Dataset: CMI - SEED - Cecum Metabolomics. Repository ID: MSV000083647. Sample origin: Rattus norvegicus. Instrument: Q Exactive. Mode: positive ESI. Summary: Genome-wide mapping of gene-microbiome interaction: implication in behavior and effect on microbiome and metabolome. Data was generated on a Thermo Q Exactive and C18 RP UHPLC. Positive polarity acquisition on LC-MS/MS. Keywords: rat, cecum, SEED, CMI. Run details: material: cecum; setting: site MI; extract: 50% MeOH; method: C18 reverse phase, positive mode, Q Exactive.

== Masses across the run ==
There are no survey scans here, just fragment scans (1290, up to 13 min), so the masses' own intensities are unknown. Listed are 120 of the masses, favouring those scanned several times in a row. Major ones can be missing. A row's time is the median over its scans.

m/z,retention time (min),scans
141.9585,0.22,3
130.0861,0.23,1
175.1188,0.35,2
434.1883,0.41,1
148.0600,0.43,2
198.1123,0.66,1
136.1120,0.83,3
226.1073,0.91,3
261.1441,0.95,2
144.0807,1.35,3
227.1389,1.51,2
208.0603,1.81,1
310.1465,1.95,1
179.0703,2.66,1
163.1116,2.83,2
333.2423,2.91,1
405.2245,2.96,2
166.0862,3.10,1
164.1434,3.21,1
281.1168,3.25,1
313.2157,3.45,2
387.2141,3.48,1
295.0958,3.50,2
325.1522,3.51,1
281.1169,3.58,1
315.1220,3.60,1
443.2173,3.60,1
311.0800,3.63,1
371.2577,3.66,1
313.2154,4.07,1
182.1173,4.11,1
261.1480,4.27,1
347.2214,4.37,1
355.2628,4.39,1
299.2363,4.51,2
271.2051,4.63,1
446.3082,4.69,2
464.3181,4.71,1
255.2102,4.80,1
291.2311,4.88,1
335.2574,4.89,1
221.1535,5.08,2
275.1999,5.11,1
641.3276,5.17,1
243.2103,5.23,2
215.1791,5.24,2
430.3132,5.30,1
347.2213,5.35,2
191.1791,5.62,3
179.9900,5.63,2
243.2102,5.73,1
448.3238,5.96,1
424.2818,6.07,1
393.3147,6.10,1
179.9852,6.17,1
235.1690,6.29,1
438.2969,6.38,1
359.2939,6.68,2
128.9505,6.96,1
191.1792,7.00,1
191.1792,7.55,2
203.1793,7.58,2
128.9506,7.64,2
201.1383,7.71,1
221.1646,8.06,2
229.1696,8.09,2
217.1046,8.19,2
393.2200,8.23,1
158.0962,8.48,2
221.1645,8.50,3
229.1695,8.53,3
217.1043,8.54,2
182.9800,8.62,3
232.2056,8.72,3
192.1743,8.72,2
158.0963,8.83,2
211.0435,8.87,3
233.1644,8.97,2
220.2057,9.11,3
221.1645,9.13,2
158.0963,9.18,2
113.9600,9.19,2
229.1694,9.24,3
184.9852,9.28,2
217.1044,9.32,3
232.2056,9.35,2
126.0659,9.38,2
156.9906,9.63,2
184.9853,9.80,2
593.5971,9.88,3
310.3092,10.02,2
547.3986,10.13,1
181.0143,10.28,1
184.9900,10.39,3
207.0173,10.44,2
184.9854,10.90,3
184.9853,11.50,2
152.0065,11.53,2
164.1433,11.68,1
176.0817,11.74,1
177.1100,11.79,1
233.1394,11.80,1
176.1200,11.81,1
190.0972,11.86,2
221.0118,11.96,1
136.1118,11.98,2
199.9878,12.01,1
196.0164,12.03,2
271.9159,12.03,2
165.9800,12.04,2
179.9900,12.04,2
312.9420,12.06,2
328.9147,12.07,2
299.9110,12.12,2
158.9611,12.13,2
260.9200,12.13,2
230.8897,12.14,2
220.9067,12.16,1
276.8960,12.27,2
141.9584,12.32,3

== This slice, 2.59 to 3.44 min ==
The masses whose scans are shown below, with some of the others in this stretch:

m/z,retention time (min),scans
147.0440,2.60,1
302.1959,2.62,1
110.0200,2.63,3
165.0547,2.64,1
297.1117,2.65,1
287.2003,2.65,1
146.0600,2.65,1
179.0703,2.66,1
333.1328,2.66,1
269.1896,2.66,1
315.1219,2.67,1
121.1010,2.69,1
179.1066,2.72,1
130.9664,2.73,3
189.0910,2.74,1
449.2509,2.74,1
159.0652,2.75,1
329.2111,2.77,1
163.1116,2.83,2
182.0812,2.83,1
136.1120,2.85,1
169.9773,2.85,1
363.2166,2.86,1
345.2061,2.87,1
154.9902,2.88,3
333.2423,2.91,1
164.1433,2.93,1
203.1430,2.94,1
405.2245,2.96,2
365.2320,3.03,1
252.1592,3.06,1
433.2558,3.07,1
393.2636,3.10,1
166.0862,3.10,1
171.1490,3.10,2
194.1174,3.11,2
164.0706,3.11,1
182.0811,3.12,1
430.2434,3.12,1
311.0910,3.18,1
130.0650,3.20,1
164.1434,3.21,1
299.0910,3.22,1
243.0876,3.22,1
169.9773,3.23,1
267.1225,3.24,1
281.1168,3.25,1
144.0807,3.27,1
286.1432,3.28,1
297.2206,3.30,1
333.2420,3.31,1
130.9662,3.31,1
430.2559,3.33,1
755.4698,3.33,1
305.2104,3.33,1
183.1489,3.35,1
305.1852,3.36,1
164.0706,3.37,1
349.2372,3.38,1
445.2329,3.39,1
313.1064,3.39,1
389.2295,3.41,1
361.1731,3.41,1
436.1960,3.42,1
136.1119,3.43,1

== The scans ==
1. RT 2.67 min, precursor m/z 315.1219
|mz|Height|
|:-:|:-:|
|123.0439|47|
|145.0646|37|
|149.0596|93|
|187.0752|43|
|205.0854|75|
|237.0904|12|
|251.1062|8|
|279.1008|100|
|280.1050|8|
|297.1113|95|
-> Likely formula C18H18O5 ([M+H]+, ion C18H19O5+). Estimated probability 0.79.
Candidates for C18H18O5 [M+H]+, with the chance of each:
4-Hydroxyenterolactone, O=C1OCC(Cc2cccc(O)c2)C1Cc1ccc(O)c(O)c1, p=14%
4'-Hydroxyenterolactone, O=C1OCC(Cc2ccc(O)c(O)c2)C1Cc1cccc(O)c1, p=11%
5-Hydroxyenterolactone, O=C1OCC(Cc2cccc(O)c2)C1Cc1cc(O)cc(O)c1, p=5%
2'-Hydroxyenterolactone, O=C1OCC(Cc2cccc(O)c2O)C1Cc1cccc(O)c1, p=5%
2-Hydroxyenterolactone, O=C1OCC(Cc2cccc(O)c2)C1Cc1cccc(O)c1O, p=4%
something else, p=61%
Peak assignments:
297.1113: C18H17O4+
279.1008: C18H15O3+
251.1062: C17H15O2+
237.0904: C16H13O2+
205.0854: C12H13O3+
187.0752: C12H11O2+
149.0596: C9H9O2+
145.0646: C10H9O+
123.0439: C7H7O2+

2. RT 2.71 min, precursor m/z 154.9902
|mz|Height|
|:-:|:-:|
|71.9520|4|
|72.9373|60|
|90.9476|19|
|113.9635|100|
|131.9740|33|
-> Reads as inorganic or metal-containing ion. Estimated probability 0.80.

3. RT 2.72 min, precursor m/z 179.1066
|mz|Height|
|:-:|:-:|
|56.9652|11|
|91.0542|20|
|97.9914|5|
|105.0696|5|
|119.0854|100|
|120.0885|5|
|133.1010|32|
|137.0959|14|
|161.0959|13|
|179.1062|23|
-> Likely formula C11H14O2 ([M+H]+, ion C11H15O2+). Estimated probability 0.78.
Peak assignments:
179.1062: C11H15O2+ (precursor)
161.0959: C11H13O+
137.0959: C9H13O+
133.1010: C10H13+
119.0854: C9H11+
105.0696: C8H9+
91.0542: C7H7+

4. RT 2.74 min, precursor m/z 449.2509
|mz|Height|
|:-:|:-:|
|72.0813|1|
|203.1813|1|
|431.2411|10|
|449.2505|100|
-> Ion formula C23H38NaO7+; adduct and structure open. This scan alone may not settle the call. Estimated probability 0.92.
Peak assignments:
449.2505: C23H38NaO7+ (precursor)
431.2411: C23H36NaO6+

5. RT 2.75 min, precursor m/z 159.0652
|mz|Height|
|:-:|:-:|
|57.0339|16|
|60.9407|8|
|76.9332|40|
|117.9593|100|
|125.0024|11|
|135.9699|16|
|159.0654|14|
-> Reads as inorganic or metal-containing ion. Estimated probability 0.80.

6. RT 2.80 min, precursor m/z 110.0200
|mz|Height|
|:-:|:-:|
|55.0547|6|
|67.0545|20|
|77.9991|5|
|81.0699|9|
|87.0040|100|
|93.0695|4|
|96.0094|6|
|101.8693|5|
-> Reads as inorganic or metal-containing ion. This scan alone may not settle the call. Estimated probability 0.90.

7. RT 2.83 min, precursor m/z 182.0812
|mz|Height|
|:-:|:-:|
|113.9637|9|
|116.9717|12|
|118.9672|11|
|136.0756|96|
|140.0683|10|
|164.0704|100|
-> Likely formula C9H11NO3 ([M+H]+, ion C9H12NO3+). Estimated probability 0.88.
Candidates for C9H11NO3 [M+H]+, with the chance of each:
Tyrosine, NC(Cc1ccc(O)cc1)C(=O)O, p=13%
something else, p=87%
Peak assignments:
164.0704: C9H10NO2+
136.0756: C8H10NO+

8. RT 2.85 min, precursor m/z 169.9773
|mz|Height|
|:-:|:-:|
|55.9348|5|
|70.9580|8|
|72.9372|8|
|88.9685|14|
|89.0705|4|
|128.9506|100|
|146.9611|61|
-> Reads as inorganic or metal-containing ion. Estimated probability 0.80.

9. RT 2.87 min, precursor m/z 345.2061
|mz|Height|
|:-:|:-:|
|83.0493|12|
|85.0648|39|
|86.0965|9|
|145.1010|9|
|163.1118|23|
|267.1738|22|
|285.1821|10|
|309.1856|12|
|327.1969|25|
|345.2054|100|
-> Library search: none. No confident formula. Precursor loses H2O to 327.1969, 2 H2O to 309.1856. By mass alone: 163.1118 C11H15O+, 145.1010 C11H13+, 86.0965 C5H12N+, 85.0648 C5H9O+, 83.0493 C5H7O+.

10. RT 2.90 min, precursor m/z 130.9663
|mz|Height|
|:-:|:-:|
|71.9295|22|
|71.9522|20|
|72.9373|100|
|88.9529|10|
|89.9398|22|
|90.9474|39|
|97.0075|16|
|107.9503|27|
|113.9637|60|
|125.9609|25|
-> Reads as inorganic or metal-containing ion. Estimated probability 0.80.

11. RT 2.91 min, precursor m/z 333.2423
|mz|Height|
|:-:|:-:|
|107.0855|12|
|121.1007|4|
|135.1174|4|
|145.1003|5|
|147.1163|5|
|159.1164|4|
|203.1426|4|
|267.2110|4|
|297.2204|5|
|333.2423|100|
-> Tentatively Alfaxalone, CC(=O)C1CCC2C3CCC4CC(O)CCC4(C)C3C(=O)CC12C or a related isomer (C21H32O3, [M+H]+). Estimated probability 0.52. Likely class: Steroids and steroid derivatives.
Candidates, with the chance of each:
Alfaxalone, CC(=O)C1CCC2C3CCC4CC(O)CCC4(C)C3C(=O)CC12C as [M+H]+, p=44%
5beta-dihydrodeoxycorticosterone, CC12CCC(=O)CC1CCC1C2CCC2(C)C(C(=O)CO)CCC12 as [M+H]+, p=26%
CC12CC(=O)C3C(CCC4CCCCC43C)C1CCC2C(=O)CO as [M+H]+, p=5%
Tetrahydrodeoxycortisol, CC12CCC(O)CC1CCC1C2CCC2(C)C1CCC2(O)C(=O)CO as [M+H-H2O]+, p=5%
CC12CCCC=C1CCC1C2CCC2(C)C1CCC2(O)C(=O)CO as [M+H]+, p=4%
something else, p=16%
Peak assignments:
333.2423: C21H33O3+ (precursor)
297.2204: C21H29O+
267.2110: C20H27+
203.1426: C14H19O+
159.1164: C12H15+
147.1163: C11H15+
145.1003: C11H13+
135.1174: C10H15+
121.1007: C9H13+
107.0855: C8H11+

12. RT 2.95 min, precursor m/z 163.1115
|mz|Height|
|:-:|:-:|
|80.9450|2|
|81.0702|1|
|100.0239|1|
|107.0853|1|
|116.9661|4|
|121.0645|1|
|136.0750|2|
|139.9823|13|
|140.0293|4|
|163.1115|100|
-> Ion formula C11H15O+; adduct and structure open. This scan alone may not settle the call.

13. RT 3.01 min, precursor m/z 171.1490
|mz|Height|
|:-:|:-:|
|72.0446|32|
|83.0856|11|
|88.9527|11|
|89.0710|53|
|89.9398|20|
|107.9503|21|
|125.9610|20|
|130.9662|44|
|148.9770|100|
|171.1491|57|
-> Ion formula probably C9H19N2O+. Some main peaks are unassigned, so the spectrum may be mixed.

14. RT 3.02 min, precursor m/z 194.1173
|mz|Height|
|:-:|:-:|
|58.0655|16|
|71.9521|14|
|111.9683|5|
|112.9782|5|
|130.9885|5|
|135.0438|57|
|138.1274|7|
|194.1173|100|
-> Likely formula C11H16NO2 ([M]+, ion C11H16NO2+). Estimated probability 0.80.
Candidates for C11H16NO2 [M]+, with the chance of each:
(4-carboxyphenyl)methyl-trimethylazanium, C[N+](C)(C)Cc1ccc(C(=O)O)cc1, p=48%
(3-carboxyphenyl)methyl-trimethylazanium, C[N+](C)(C)Cc1cccc(C(=O)O)c1, p=3%
something else, p=49%
Peak assignments:
194.1173: C11H16NO2+ (precursor)
138.1274: C9H16N+
135.0438: C8H7O2+
58.0655: C3H8N+

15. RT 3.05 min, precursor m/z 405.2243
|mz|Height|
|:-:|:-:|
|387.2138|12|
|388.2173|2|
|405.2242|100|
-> Likely formula C21H34O6 ([M+Na]+, ion C21H34NaO6+). Estimated probability 0.98.
Candidates for C21H34O6 [M+Na]+, with the chance of each:
Sarcostin, CC(O)C1(O)CCC2(O)C3(O)CC=C4CC(O)CCC4(C)C3CC(O)C12C, p=16%
CC(O)C1(O)CCC2(O)C3CC=C4CC(O)CCC4(C)C3C(O)C2(O)C1C, p=3%
something else, p=81%
Peak assignments:
405.2242: C21H34NaO6+ (precursor)
387.2138: C21H32NaO5+

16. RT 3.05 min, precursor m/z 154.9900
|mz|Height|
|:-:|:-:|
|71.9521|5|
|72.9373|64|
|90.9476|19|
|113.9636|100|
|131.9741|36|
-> Reads as inorganic or metal-containing ion. Estimated probability 0.80.

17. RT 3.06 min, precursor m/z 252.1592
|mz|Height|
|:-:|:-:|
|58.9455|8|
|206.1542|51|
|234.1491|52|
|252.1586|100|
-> Likely formula C14H21NO3 ([M+H]+, ion C14H22NO3+). Estimated probability 0.73.
Candidates for C14H21NO3 [M+H]+, with the chance of each:
CCCCN1CCC2C=CCC(C(=O)O)C2C1=O, p=11%
CCc1ccc(OC)c(N(C)C(=O)C(C)(C)O)c1, p=5%
CCN1C(=O)C2C3CC4C(OC1(C(C)C)C42)C3O, p=5%
something else, p=79%
Peak assignments:
252.1586: C14H22NO3+ (precursor)
234.1491: C14H20NO2+
206.1542: C13H20NO+

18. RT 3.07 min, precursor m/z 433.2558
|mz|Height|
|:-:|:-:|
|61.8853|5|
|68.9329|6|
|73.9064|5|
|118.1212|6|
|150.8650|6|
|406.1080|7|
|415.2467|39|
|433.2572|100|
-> Ion formula C23H38NaO6+; adduct and structure open. This scan alone may not settle the call.

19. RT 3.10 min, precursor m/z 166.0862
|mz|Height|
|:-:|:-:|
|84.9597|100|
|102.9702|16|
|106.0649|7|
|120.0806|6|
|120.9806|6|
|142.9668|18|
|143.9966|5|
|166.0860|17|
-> Ion formula C9H12NO2+; adduct and structure open. Some main peaks are unassigned, so the spectrum may be mixed.

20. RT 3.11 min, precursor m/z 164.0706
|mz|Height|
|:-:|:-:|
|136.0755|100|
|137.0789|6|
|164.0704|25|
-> Ion formula probably C9H10NO2+. This scan alone may not settle the call. Estimated probability 0.86.
Peak assignments:
164.0704: C9H10NO2+ (precursor)
136.0755: C8H10NO+

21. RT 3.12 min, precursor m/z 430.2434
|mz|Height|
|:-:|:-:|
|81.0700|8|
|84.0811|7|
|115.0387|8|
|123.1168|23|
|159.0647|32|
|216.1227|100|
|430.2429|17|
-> [M+H]+ of C21H35NO8, probably COC(=O)CCC(=O)OCCN1C(C)(C)CC(OC(=O)CCC(=O)OC)CC1(C)C. Estimated probability 0.76. Likely class: Carboxylic acids and derivatives.
Candidates for C21H35NO8 [M+H]+, with the chance of each:
COC(=O)CCC(=O)OCCN1C(C)(C)CC(OC(=O)CCC(=O)OC)CC1(C)C, p=76%
something else, p=24%
Peak assignments:
430.2429: C21H36NO8+ (precursor)
216.1227: C10H18NO4+
159.0647: C7H11O4+ from *CCOC(=O)CCC(=O)OC
123.1168: C9H15+
115.0387: C5H7O3+ from *C(=O)CCC(=O)OC
84.0811: C5H10N+ tetrahydropyridinium (piperidine type)
81.0700: C6H9+

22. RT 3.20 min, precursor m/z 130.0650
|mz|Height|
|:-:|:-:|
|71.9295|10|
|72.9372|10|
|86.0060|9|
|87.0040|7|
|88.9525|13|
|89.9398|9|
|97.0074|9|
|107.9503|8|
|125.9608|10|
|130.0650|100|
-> Ion formula probably C9H8N+. This scan alone may not settle the call.

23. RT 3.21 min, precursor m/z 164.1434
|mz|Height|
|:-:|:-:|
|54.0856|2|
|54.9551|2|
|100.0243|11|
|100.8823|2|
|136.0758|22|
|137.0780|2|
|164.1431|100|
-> Ion formula C11H18N+; adduct and structure open.

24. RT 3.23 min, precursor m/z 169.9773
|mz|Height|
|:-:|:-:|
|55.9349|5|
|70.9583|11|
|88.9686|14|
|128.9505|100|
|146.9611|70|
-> Reads as inorganic or metal-containing ion. Estimated probability 0.80.

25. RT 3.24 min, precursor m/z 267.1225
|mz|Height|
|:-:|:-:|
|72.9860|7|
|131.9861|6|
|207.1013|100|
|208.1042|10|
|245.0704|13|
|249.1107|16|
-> Likely formula C14H18O5 ([M+H]+, ion C14H19O5+). Estimated probability 0.90.
Candidates for C14H18O5 [M+H]+, with the chance of each:
Cc1c(C=CCCC(=O)O)oc(CCC(=O)O)c1C (in silico), p=17%
something else, p=83%
Peak assignments:
207.1013: C12H15O3+

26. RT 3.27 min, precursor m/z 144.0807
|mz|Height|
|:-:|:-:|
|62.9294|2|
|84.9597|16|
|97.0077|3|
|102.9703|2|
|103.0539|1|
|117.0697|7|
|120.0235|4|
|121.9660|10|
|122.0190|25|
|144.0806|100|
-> Ion formula C10H10N+; adduct and structure open. Possibly formed in the source.

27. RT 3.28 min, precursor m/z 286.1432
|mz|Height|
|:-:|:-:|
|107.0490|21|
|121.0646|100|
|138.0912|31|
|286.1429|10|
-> [M+H]+ of C17H19NO3, probably 3-(4-hydroxyphenyl)-N-[2-(4-hydroxyphenyl)ethyl]propanamide, O=C(CCc1ccc(O)cc1)NCCc1ccc(O)cc1. Estimated probability 0.72. Likely class: Phenols.
Candidates for C17H19NO3 [M+H]+, with the chance of each:
3-(4-hydroxyphenyl)-N-[2-(4-hydroxyphenyl)ethyl]propanamide, O=C(CCc1ccc(O)cc1)NCCc1ccc(O)cc1, p=72%
something else, p=28%
Peak assignments:
286.1429: C17H20NO3+ (precursor)
138.0912: C8H12NO+ from *NCCc1ccc(O)cc1
121.0646: C8H9O+ from *CCc1ccc(O)cc1
107.0490: C7H7O+ hydroxybenzyl

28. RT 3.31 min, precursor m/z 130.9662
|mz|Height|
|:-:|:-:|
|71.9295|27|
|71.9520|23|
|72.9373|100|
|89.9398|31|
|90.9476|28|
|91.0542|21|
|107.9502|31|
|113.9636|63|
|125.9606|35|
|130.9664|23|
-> Reads as inorganic or metal-containing ion. Estimated probability 0.80.

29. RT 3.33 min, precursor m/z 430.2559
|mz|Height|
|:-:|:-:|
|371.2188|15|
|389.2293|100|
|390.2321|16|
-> Ion formula probably C23H37NNaO5+. This ion alone may not settle the call. Estimated probability 0.85.
Peak assignments:
389.2293: C21H34NaO5+
371.2188: C21H32NaO4+

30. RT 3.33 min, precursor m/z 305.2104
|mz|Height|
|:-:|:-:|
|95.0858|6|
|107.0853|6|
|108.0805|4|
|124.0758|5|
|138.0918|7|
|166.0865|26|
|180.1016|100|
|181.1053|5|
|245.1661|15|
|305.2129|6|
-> Ion formula probably C19H29O3+. This ion alone may not settle the call. Some main peaks are unassigned, so the spectrum may be mixed.

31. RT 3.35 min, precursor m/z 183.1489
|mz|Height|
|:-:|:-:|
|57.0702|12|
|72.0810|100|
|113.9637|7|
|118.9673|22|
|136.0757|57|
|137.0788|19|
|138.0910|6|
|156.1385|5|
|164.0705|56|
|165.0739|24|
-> Ion formula C10H19N2O+; adduct and structure open. Some main peaks are unassigned, so the spectrum may be mixed.

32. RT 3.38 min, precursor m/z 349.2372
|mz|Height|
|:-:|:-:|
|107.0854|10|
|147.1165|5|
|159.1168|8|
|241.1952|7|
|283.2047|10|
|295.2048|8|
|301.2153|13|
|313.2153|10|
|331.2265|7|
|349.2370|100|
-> [M+H]+ of C21H32O4; best candidate, uncertain: Alfadolone, CC12CC(=O)C3C(CCC4CC(O)CCC43C)C1CCC2C(=O)CO. Estimated probability 0.61. Likely class: Steroids and steroid derivatives.
Candidates for C21H32O4 [M+H]+, with the chance of each:
Alfadolone, CC12CC(=O)C3C(CCC4CC(O)CCC43C)C1CCC2C(=O)CO, p=61%
CC(=O)C1(O)CCC2C3CCC4CC(O)CCC4(C)C3C(=O)CC21C, p=7%
CC12CCCCC1CCC1C2C2CC3(C(O)O2)C(C(=O)CO)CCC13, p=5%
CC12CCC(O)CC1CCC1C2C(=O)CC2(C)C1CCC(=O)C2(C)O, p=4%
something else, p=23%
Peak assignments:
349.2370: C21H33O4+ (precursor)
331.2265: C21H31O3+
313.2153: C21H29O2+
301.2153: C20H29O2+
295.2048: C21H27O+
283.2047: C20H27O+
241.1952: C18H25+
159.1168: C12H15+
147.1165: C11H15+
107.0854: C8H11+

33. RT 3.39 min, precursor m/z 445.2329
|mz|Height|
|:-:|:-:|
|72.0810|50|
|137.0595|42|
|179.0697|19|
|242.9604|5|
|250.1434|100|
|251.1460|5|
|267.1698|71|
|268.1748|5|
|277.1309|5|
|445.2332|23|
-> [M+H]+ of C24H32N2O6; best candidate, uncertain: JBIR-94, COc1cc(CCC(=O)NCCCCNC(=O)CCc2ccc(O)c(OC)c2)ccc1O. Estimated probability 0.70. Likely class: Phenols.
Candidates for C24H32N2O6 [M+H]+, with the chance of each:
JBIR-94, COc1cc(CCC(=O)NCCCCNC(=O)CCc2ccc(O)c(OC)c2)ccc1O, p=70%
something else, p=30%
Peak assignments:
445.2332: C24H33N2O6+ (precursor)
267.1698: C14H23N2O3+
250.1434: C14H20NO3+
179.0697: C10H11O3+
137.0595: C8H9O2+
72.0810: C4H10N+

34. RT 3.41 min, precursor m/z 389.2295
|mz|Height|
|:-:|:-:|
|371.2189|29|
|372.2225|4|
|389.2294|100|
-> [M+Na]+ of C21H34O5; best candidate, uncertain: Arbaprostil, CCCCCC(C)(O)C=CC1C(O)CC(=O)C1CC=CCCCC(=O)O. Estimated probability 0.65. Likely class: Fatty Acyls.
Candidates for C21H34O5 [M+Na]+, with the chance of each:
Arbaprostil, CCCCCC(C)(O)C=CC1C(O)CC(=O)C1CC=CCCCC(=O)O, p=65%
Prostaglandin E2 methyl ester, CCCCCC(O)C=CC1C(O)CC(=O)C1CC=CCCCC(=O)OC, p=4%
CCCCCC(O)C=CC1C(CCCCCCC(=O)O)=C(C=O)CC1O, p=3%
something else, p=28%
Peak assignments:
389.2294: C21H34NaO5+ (precursor)
371.2189: C21H32NaO4+

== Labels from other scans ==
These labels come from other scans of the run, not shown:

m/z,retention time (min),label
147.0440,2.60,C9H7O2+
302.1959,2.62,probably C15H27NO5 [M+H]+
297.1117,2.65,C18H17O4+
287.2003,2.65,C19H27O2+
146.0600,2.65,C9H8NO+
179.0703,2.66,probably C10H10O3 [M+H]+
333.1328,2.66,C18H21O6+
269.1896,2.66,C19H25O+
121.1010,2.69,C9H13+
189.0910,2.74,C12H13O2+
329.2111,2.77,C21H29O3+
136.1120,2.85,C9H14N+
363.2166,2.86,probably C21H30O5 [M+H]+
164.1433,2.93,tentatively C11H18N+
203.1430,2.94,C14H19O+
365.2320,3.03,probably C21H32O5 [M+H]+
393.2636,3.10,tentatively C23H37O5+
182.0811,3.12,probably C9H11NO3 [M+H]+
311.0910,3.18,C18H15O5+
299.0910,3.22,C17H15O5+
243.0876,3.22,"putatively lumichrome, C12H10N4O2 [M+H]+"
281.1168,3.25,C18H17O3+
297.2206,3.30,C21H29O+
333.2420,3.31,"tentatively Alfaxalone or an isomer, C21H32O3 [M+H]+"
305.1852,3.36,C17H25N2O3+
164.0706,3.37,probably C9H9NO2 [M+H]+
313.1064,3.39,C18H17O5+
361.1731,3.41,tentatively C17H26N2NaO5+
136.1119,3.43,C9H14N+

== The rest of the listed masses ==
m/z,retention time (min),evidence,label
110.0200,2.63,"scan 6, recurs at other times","probably an inorganic or metal-containing ion (perhaps background, or a peak's tail)"
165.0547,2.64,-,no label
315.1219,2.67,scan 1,probably C18H18O5 [M+H]+
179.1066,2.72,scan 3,probably C11H14O2 [M+H]+
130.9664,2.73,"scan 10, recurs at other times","probably an inorganic or metal-containing ion (perhaps background, or a peak's tail)"
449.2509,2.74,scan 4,probably C23H38NaO7+
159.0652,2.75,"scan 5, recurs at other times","probably an inorganic or metal-containing ion (perhaps background, or a peak's tail)"
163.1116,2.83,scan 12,probably C11H15O+
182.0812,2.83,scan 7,probably C9H11NO3 [M+H]+
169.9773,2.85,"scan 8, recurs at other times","probably an inorganic or metal-containing ion (perhaps background, or a peak's tail)"
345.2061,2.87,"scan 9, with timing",probably [M+H-H2O]+ of the molecule that gives 363.2166 (C21H30O5)
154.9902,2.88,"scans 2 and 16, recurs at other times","probably an inorganic or metal-containing ion (perhaps background, or a peak's tail)"
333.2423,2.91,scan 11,"tentatively Alfaxalone or an isomer, C21H32O3 [M+H]+"
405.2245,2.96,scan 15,probably C21H34O6 [M+Na]+
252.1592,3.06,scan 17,probably C14H21NO3 [M+H]+
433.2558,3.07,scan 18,probably C23H38NaO6+
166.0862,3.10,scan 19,probably C9H12NO2+ (the spectrum may be mixed)
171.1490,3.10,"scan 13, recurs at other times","tentatively C9H19N2O+ (the spectrum may be mixed) (perhaps background, or a peak's tail)"
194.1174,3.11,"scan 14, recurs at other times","probably C11H16NO2 [M]+ (perhaps background, or a peak's tail)"
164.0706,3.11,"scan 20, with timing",probably [M+H-H2O]+ of the molecule that gives 182.0811 (C9H11NO3)
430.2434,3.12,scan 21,"likely COC(=O)CCC(=O)OCCN1C(C)(C)CC(OC(=O)CCC(=O)OC)CC1(C)C, C21H35NO8 [M+H]+, usually a lab contaminant"
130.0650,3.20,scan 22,tentatively C9H8N+
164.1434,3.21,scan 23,probably C11H18N+
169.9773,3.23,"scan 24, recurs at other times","probably an inorganic or metal-containing ion (perhaps background, or a peak's tail)"
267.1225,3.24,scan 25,probably C14H18O5 [M+H]+
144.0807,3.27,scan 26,probably C10H10N+
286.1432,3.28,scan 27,"likely 3-(4-hydroxyphenyl)-N-[2-(4-hydroxyphenyl)ethyl]propanamide, C17H19NO3 [M+H]+"
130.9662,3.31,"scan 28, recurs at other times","probably an inorganic or metal-containing ion (perhaps background, or a peak's tail)"
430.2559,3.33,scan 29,tentatively C23H37NNaO5+
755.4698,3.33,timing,probably [2M+Na]+ of the molecule that gives 389.2295 (tentatively Arbaprostil)
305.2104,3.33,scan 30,tentatively C19H29O3+ (the spectrum may be mixed)
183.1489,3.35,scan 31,probably C10H19N2O+ (the spectrum may be mixed)
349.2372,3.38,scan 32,"tentatively Alfadolone, C21H32O4 [M+H]+"
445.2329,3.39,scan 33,"tentatively JBIR-94, C24H32N2O6 [M+H]+"
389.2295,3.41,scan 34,"tentatively Arbaprostil, C21H34O5 [M+Na]+"
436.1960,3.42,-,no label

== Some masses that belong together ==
- At 2.86 min, 2 masses probably come from one molecule, C21H30O5: 363.2166 [M+H]+ and 345.2061 [M+H-H2O]+.
- At 3.12 min, 2 masses probably come from one molecule, C9H11NO3: 182.0811 [M+H]+ and 164.0706 [M+H-H2O]+.
- At 3.41 min, 2 masses probably come from one molecule, tentatively Arbaprostil (C21H34O5): 389.2295 [M+Na]+ and 755.4698 [2M+Na]+.